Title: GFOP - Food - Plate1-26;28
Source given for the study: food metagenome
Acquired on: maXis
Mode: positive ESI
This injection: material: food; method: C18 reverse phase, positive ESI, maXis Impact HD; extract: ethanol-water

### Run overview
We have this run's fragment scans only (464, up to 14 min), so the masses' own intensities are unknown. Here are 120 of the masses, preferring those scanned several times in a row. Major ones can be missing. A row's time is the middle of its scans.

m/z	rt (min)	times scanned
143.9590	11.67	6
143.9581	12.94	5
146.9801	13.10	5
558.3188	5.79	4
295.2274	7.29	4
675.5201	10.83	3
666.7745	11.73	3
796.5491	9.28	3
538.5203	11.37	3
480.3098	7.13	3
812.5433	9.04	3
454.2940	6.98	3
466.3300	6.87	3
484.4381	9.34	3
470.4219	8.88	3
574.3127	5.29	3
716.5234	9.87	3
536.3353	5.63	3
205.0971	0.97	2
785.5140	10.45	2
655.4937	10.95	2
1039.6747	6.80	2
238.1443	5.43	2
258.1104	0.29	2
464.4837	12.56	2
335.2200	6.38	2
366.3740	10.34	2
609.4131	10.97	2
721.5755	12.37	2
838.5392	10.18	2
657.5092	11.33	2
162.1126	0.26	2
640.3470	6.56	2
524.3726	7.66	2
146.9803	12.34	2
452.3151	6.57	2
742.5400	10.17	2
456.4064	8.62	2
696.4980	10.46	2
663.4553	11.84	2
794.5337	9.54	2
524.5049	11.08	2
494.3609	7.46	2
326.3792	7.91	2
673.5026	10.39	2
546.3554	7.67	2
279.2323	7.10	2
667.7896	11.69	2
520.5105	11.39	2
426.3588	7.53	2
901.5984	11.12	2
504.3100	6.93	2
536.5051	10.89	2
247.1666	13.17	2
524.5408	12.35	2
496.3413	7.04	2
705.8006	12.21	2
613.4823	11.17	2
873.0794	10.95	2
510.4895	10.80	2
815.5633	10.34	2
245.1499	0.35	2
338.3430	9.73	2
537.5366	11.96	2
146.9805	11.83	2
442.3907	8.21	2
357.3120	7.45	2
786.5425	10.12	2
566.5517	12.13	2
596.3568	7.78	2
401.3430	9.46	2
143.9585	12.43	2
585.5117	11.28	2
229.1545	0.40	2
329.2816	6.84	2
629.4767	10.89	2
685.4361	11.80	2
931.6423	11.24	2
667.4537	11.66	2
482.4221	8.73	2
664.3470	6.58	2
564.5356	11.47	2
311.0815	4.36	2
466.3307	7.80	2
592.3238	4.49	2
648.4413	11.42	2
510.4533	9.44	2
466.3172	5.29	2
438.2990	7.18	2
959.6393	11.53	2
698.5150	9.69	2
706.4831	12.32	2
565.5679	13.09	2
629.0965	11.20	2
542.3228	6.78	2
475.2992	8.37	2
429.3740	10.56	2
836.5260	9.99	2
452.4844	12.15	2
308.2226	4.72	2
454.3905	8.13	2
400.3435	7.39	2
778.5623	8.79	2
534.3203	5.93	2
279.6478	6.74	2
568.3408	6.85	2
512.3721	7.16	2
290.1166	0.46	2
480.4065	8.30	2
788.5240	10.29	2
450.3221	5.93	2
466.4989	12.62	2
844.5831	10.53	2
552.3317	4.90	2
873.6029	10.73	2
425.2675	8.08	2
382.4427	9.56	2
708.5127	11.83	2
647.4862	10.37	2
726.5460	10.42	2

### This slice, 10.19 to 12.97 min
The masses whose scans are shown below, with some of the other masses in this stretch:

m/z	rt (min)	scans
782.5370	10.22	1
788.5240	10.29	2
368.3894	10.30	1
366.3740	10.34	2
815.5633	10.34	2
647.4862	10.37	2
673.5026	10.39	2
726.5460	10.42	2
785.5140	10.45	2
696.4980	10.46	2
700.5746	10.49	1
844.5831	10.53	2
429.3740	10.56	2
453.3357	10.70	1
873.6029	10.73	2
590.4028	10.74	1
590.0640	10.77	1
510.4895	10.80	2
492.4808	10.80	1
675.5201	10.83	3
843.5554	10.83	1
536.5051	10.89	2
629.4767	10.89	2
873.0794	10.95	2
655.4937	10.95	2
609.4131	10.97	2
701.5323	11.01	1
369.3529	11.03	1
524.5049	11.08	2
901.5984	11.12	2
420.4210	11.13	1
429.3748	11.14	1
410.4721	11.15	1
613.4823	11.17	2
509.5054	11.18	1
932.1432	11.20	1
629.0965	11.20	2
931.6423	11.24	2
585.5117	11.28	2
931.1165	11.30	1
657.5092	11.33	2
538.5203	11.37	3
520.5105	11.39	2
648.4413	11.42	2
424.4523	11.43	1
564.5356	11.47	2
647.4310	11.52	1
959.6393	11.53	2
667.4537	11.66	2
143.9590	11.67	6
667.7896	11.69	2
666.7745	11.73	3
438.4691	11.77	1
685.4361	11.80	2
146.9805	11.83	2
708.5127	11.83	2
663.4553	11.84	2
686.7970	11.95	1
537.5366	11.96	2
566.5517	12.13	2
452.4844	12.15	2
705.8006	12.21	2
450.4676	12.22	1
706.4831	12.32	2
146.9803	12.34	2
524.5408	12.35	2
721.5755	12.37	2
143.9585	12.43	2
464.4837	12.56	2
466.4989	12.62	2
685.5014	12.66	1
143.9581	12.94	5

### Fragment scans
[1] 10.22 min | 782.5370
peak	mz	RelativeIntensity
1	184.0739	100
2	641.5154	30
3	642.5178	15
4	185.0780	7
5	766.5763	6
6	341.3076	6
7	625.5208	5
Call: Tentative composition C43H77NO9P+. (p = 0.74). Likely class: Glycerophospholipids.
Peak assignments: 341.3076 = C21H41O3+; 641.5154 = C41H69O5+; 642.5178 = C41H71O3P+•

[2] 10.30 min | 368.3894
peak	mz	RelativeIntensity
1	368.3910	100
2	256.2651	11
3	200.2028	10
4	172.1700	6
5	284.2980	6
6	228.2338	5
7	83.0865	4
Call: Ion C24H50NO+, likely [M+H]+ of C24H49NO; structure open. (p = 0.91). Likely class: Fatty Acyls.
Peak assignments: 83.0865 = C6H11+; 172.1700 = C10H22NO+; 228.2338 = C14H30NO+; 256.2651 = C16H34NO+; 368.3910 = C24H50NO+ (precursor)
Ranked candidates for C24H49NO [M+H]+: N-octylhexadecanamide, CCCCCCCCCCCCCCCC(=O)NCCCCCCCC (54%); N-dodecyldodecanamide, CCCCCCCCCCCCNC(=O)CCCCCCCCCCC (7%); amylamine-C19:0, CCCCCCCCCCCCCCCCCCC(=O)NCCCCC (6%); 14-methyl-N-octylpentadecanamide, CCCCCCCCNC(=O)CCCCCCCCCCCCC(C)C (3%); none of these (30%)

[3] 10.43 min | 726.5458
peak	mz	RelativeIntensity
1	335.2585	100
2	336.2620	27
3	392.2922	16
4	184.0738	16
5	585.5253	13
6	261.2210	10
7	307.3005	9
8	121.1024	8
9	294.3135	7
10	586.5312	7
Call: Ion formula C41H77NO7P+; adduct and structure open. (p = 0.99). Likely class: Glycerophospholipids.
Peak assignments: 121.1024 = C9H13+; 261.2210 = C18H29O+; 307.3005 = C21H39O+; 335.2585 = C21H35O3+; 392.2922 = C20H43NO4P+; 585.5253 = C39H69O3+; 586.5312 = C35H73NO3P+

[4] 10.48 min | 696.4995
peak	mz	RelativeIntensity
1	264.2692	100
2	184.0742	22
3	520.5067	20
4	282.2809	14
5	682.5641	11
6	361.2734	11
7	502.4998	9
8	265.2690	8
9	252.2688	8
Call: Tentative composition C39H71NO7P+. (p = 0.68). Likely class: Glycerophospholipids.
Peak assignments: 252.2688 = C17H34N+; 264.2692 = C18H34N+; 282.2809 = C18H36NO+; 361.2734 = C23H37O3+; 502.4998 = C34H64NO+

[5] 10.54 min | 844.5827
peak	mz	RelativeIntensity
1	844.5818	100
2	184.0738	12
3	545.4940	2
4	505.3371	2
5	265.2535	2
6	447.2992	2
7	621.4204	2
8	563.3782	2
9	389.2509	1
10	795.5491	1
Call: Ion formula C47H84NNaO8P+; adduct and structure open. This ion alone may not settle the call. (p = 0.95).
Peak assignments: 265.2535 = C18H33O+; 844.5818 = C47H84NNaO8P+ (precursor)

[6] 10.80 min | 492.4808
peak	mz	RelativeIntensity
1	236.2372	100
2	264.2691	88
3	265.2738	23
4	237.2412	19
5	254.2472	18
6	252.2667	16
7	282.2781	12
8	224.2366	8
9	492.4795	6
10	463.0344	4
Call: [M+H-H2O]+ of Cer 32:1;O2, C32H63NO3 (rule-based lipid annotation).
Peak assignments: 224.2366 = C15H30N+; 236.2372 = C16H30N+; 254.2472 = C16H32NO+; 264.2691 = C18H34N+; 492.4795 = C32H62NO2+ (precursor)

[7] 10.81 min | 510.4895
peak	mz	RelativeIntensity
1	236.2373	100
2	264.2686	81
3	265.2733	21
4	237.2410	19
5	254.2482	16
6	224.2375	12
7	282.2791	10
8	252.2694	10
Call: Comes out with scan 6, and the two masses fit one molecule, C32H63NO3, as [M+H-H2O]+ there and [M+H]+ here. Cer 32:1;O2, C32H63NO3, [M+H]+; ceramide by its class-specific fragments.
Peak assignments: 224.2375 = C15H30N+; 236.2373 = C16H30N+; 252.2694 = C17H34N+; 254.2482 = C16H32NO+; 264.2686 = C18H34N+; 282.2791 = C18H36NO+

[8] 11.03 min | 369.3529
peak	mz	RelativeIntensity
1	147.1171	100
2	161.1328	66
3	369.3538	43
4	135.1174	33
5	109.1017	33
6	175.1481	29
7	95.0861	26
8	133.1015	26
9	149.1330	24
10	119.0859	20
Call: Ion formula C27H45+; adduct and structure open. (p = 1.00).
Peak assignments: 95.0861 = C7H11+; 109.1017 = C8H13+; 119.0859 = C9H11+; 133.1015 = C10H13+; 135.1174 = C10H15+; 147.1171 = C11H15+; 149.1330 = C11H17+; 161.1328 = C12H17+; 175.1481 = C13H19+; 369.3538 = C27H45+ (precursor)

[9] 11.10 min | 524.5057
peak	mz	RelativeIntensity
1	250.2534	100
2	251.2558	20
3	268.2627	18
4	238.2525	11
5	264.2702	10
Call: Ion C33H66NO3+, likely [M+H]+ of C33H65NO3; structure open. (p = 1.00). Likely class: Sphingolipids.
Peak assignments: 238.2525 = C16H32N+; 250.2534 = C17H32N+; 264.2702 = C18H34N+; 268.2627 = C17H34NO+

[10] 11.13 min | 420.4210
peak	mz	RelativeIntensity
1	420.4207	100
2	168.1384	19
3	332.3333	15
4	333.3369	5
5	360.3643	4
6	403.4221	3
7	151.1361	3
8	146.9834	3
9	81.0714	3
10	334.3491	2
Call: Tentative formulas, best first: C28H54NO+ 0.83. If right, neutral C28H53NO, [M+H]+. Assuming C28H54NO+: assigned ions: 360.3643 C25H46N+, 334.3491 C23H44N+, 332.3333 C23H42N+, 168.1384 C10H18NO+. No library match.

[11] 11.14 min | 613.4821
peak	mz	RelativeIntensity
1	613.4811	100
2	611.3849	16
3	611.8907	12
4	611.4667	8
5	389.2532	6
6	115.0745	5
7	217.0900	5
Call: Tentative composition C39H65O5+. A better scan would help confirm this.

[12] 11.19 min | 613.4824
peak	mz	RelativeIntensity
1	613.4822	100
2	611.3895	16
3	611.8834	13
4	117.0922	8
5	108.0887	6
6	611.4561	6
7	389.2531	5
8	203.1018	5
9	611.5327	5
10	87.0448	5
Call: Tentative composition C39H65O5+. A better scan would help confirm this.

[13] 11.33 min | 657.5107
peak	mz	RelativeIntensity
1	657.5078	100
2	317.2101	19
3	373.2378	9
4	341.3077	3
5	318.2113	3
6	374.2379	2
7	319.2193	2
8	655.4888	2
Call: Ion C39H70NaO6+, likely [M+Na]+ of C39H70O6; structure open. (p = 0.89). Likely class: Glycerolipids.
Peak assignments: 317.2101 = C18H30NaO3+; 341.3077 = C21H41O3+; 373.2378 = C21H34NaO4+; 657.5078 = C39H70NaO6+ (precursor)

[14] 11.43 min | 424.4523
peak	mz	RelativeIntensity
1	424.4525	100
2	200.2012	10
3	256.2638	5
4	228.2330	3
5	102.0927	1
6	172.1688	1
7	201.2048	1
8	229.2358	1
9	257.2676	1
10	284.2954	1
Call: Ion C28H58NO+, likely [M+H]+ of C28H57NO; structure open. (p = 0.98). Likely class: Fatty Acyls.
Peak assignments: 200.2012 = C12H26NO+; 228.2330 = C14H30NO+; 256.2638 = C16H34NO+; 284.2954 = C18H38NO+; 424.4525 = C28H58NO+ (precursor)
Ranked candidates for C28H57NO [M+H]+: N-hexadecyldodecanamide, CCCCCCCCCCCCCCCCNC(=O)CCCCCCCCCCC (46%); N-dodecylhexadecanamide, CCCCCCCCCCCCCCCC(=O)NCCCCCCCCCCCC (14%); N-octadecyldecanamide, CCCCCCCCCCCCCCCCCCNC(=O)CCCCCCCCC (7%); N-octylicosanamide, CCCCCCCCCCCCCCCCCCCC(=O)NCCCCCCCC (4%); N-tetradecyltetradecanamide, CCCCCCCCCCCCCCNC(=O)CCCCCCCCCCCCC (3%); none of these (26%)

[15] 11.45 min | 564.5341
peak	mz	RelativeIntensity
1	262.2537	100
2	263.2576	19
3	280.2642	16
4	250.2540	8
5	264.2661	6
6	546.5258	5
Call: A weak lead: Cer 36:2;O2, C36H69NO3, [M+H]+. (p = 0.64).
Peak assignments: 250.2540 = C17H32N+; 262.2537 = C18H32N+; 280.2642 = C18H34NO+; 546.5258 = C36H68NO2+ (H2O lost)

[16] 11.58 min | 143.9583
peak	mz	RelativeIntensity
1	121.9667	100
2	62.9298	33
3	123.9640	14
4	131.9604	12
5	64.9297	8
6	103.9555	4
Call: Likely inorganic or metal-containing ion. (p = 0.80)

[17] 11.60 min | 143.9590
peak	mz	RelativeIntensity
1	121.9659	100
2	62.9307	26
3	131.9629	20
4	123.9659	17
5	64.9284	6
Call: Likely inorganic or metal-containing ion. (p = 0.80)

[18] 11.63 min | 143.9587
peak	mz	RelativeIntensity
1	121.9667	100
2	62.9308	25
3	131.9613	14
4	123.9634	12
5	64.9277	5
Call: Likely inorganic or metal-containing ion. (p = 0.80)

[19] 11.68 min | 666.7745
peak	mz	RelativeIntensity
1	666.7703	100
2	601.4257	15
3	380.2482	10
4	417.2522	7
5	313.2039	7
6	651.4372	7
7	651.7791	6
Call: Likely inorganic or metal-containing ion. A better scan would help confirm this. (p = 0.76)

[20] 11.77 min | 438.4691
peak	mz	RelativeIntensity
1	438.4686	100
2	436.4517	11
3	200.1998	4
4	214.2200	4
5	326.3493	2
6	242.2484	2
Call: Tentative composition C29H60NO+.

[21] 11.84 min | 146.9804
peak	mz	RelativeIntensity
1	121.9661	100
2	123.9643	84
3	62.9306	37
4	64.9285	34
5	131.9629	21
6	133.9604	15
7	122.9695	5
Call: Likely inorganic or metal-containing ion. (p = 0.80)

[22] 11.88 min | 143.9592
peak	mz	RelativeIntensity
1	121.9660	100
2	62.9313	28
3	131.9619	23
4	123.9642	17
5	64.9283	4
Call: Likely inorganic or metal-containing ion. (p = 0.80)

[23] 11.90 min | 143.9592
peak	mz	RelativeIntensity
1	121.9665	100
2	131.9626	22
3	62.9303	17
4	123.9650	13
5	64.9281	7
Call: Likely inorganic or metal-containing ion. (p = 0.80)

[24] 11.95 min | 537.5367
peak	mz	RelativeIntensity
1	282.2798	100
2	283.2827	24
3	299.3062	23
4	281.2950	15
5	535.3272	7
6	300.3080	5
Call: Tentatively N-[2-(hexadecanoylamino)ethyl]hexadecanamide, CCCCCCCCCCCCCCCC(=O)NCCNC(=O)CCCCCCCCCCCCCCC or a related isomer (C34H68N2O2, [M+H]+). (p = 0.68). Likely class: Fatty Acyls.
Peak assignments: 281.2950 = C18H37N2+; 282.2798 = C18H36NO+; 299.3062 = C18H39N2O+

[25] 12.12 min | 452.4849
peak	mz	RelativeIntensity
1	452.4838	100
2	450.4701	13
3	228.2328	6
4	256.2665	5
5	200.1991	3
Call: Ion C30H62NO+, likely [M+H]+ of C30H61NO; structure open.

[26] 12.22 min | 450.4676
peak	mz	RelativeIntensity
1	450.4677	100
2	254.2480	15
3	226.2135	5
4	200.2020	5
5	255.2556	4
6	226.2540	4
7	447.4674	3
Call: Tentative composition C30H60NO+. (p = 0.84).
Peak assignments: 200.2020 = C12H26NO+; 226.2540 = C15H32N+; 254.2480 = C16H32NO+; 450.4677 = C30H60NO+ (precursor)
Ranked candidates for C30H59NO [M+H]+: N-[(Z)-octadec-9-enyl]dodecanamide, CCCCCCCCC=CCCCCCCCCNC(=O)CCCCCCCCCCC (35%); N-octyldocos-13-enamide, CCCCCCCCC=CCCCCCCCCCCCC(=O)NCCCCCCCC (24%); N-dodecyloctadec-9-enamide, CCCCCCCCC=CCCCCCCCC(=O)NCCCCCCCCCCCC (17%); none of these (24%)

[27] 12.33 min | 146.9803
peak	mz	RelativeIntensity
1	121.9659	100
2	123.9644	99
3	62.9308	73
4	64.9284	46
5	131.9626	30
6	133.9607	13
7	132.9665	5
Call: Likely inorganic or metal-containing ion. (p = 0.80)

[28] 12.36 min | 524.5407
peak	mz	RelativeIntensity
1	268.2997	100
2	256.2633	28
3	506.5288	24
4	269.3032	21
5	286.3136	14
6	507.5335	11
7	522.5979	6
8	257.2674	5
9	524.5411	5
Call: Ion C34H70NO2+, likely [M+H]+ of C34H69NO2; structure open. (p = 0.98).
Peak assignments: 256.2633 = C16H34NO+; 268.2997 = C18H38N+; 506.5288 = C34H68NO+ (H2O lost); 524.5411 = C34H70NO2+ (precursor)

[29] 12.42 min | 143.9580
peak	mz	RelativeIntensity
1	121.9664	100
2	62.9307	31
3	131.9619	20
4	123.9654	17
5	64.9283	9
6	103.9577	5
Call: Likely inorganic or metal-containing ion. (p = 0.80)

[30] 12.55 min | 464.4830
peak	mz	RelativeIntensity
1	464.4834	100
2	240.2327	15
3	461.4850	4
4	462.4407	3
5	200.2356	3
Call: Tentative composition C31H62NO+. (p = 0.50).
Peak assignments: 240.2327 = C15H30NO+; 464.4834 = C31H62NO+ (precursor)
Ranked candidates for C31H61NO [M+H]+: N-tridecyloctadec-9-enamide, CCCCCCCCC=CCCCCCCCC(=O)NCCCCCCCCCCCCC (22%); none of these (78%)

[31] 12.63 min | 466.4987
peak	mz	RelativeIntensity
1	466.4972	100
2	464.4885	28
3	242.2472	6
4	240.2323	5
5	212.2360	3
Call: Tentative composition C31H64NO+. A better scan would help confirm this.

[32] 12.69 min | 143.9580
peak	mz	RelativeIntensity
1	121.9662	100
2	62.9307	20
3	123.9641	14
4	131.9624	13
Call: Likely inorganic or metal-containing ion. (p = 0.80)

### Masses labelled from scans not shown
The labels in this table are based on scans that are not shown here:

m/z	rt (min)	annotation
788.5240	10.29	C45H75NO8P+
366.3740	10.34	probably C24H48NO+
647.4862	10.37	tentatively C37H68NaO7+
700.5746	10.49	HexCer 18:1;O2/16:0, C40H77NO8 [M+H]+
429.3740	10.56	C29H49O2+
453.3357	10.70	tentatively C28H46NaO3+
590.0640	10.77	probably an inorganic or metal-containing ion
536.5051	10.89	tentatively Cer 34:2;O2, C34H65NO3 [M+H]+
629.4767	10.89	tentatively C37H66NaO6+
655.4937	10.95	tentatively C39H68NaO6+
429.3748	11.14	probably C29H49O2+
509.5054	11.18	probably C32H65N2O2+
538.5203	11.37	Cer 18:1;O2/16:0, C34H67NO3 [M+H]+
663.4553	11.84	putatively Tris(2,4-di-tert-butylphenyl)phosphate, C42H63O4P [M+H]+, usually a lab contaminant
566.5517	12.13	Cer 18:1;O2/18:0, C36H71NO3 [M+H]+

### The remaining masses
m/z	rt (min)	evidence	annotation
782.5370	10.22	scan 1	tentatively C43H77NO9P+
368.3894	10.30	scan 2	probably C24H49NO [M+H]+
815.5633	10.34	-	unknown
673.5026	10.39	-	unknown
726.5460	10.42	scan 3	C41H77NO7P+
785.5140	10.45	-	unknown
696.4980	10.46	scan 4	tentatively C39H71NO7P+
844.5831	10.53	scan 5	probably C47H84NNaO8P+
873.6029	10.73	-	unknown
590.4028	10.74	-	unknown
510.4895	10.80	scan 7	Cer 32:1;O2, C32H63NO3 [M+H]+
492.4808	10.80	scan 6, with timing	probably [M+H-H2O]+ of the molecule that gives 510.4895 (Cer 32:1;O2)
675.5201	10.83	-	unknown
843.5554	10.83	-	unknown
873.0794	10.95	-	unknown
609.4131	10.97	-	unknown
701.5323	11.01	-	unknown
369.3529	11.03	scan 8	C27H45+
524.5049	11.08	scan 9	probably C33H65NO3 [M+H]+
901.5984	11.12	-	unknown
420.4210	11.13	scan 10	unknown
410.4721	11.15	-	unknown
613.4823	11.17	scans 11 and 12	tentatively C39H65O5+
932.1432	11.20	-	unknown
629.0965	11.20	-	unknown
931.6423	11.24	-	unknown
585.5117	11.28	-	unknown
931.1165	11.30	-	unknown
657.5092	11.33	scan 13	probably C39H70O6 [M+Na]+
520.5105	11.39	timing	probably [M+H-H2O]+ of the molecule that gives 538.5203 (Cer 18:1;O2/16:0)
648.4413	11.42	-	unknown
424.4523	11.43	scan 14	probably C28H57NO [M+H]+
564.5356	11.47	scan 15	tentatively Cer 36:2;O2, C36H69NO3 [M+H]+
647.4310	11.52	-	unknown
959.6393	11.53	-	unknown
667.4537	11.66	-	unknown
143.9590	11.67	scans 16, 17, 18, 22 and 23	probably an inorganic or metal-containing ion
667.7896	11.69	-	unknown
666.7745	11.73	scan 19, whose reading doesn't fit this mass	unknown
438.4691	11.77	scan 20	tentatively C29H60NO+
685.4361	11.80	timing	probably [M+Na]+ of the molecule that gives 663.4553 (putatively Tris(2,4-di-tert-butylphenyl)phosphate), usually a lab contaminant
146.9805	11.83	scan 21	probably an inorganic or metal-containing ion
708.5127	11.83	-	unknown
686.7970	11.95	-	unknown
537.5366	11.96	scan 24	tentatively N-[2-(hexadecanoylamino)ethyl]hexadecanamide or an isomer, C34H68N2O2 [M+H]+, usually a lab contaminant
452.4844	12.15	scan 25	probably C30H61NO [M+H]+
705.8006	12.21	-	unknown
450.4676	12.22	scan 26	tentatively C30H60NO+
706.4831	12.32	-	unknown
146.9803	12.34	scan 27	probably an inorganic or metal-containing ion
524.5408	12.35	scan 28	probably C34H69NO2 [M+H]+
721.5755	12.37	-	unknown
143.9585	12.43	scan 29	probably an inorganic or metal-containing ion
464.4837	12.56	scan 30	tentatively C31H62NO+
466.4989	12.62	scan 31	tentatively C31H64NO+
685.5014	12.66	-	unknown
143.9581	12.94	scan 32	probably an inorganic or metal-containing ion

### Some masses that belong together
- At 10.80 min, 2 masses probably come from one molecule, Cer 32:1;O2 (C32H63NO3): 510.4895 [M+H]+ and 492.4808 [M+H-H2O]+.
- At 11.37 min, 2 masses probably come from one molecule, Cer 18:1;O2/16:0 (C34H67NO3): 538.5203 [M+H]+ and 520.5105 [M+H-H2O]+.
- At 11.84 min, 2 masses probably come from one molecule, putatively Tris(2,4-di-tert-butylphenyl)phosphate (C42H63O4P), usually a lab contaminant: 663.4553 [M+H]+ and 685.4361 [M+Na]+.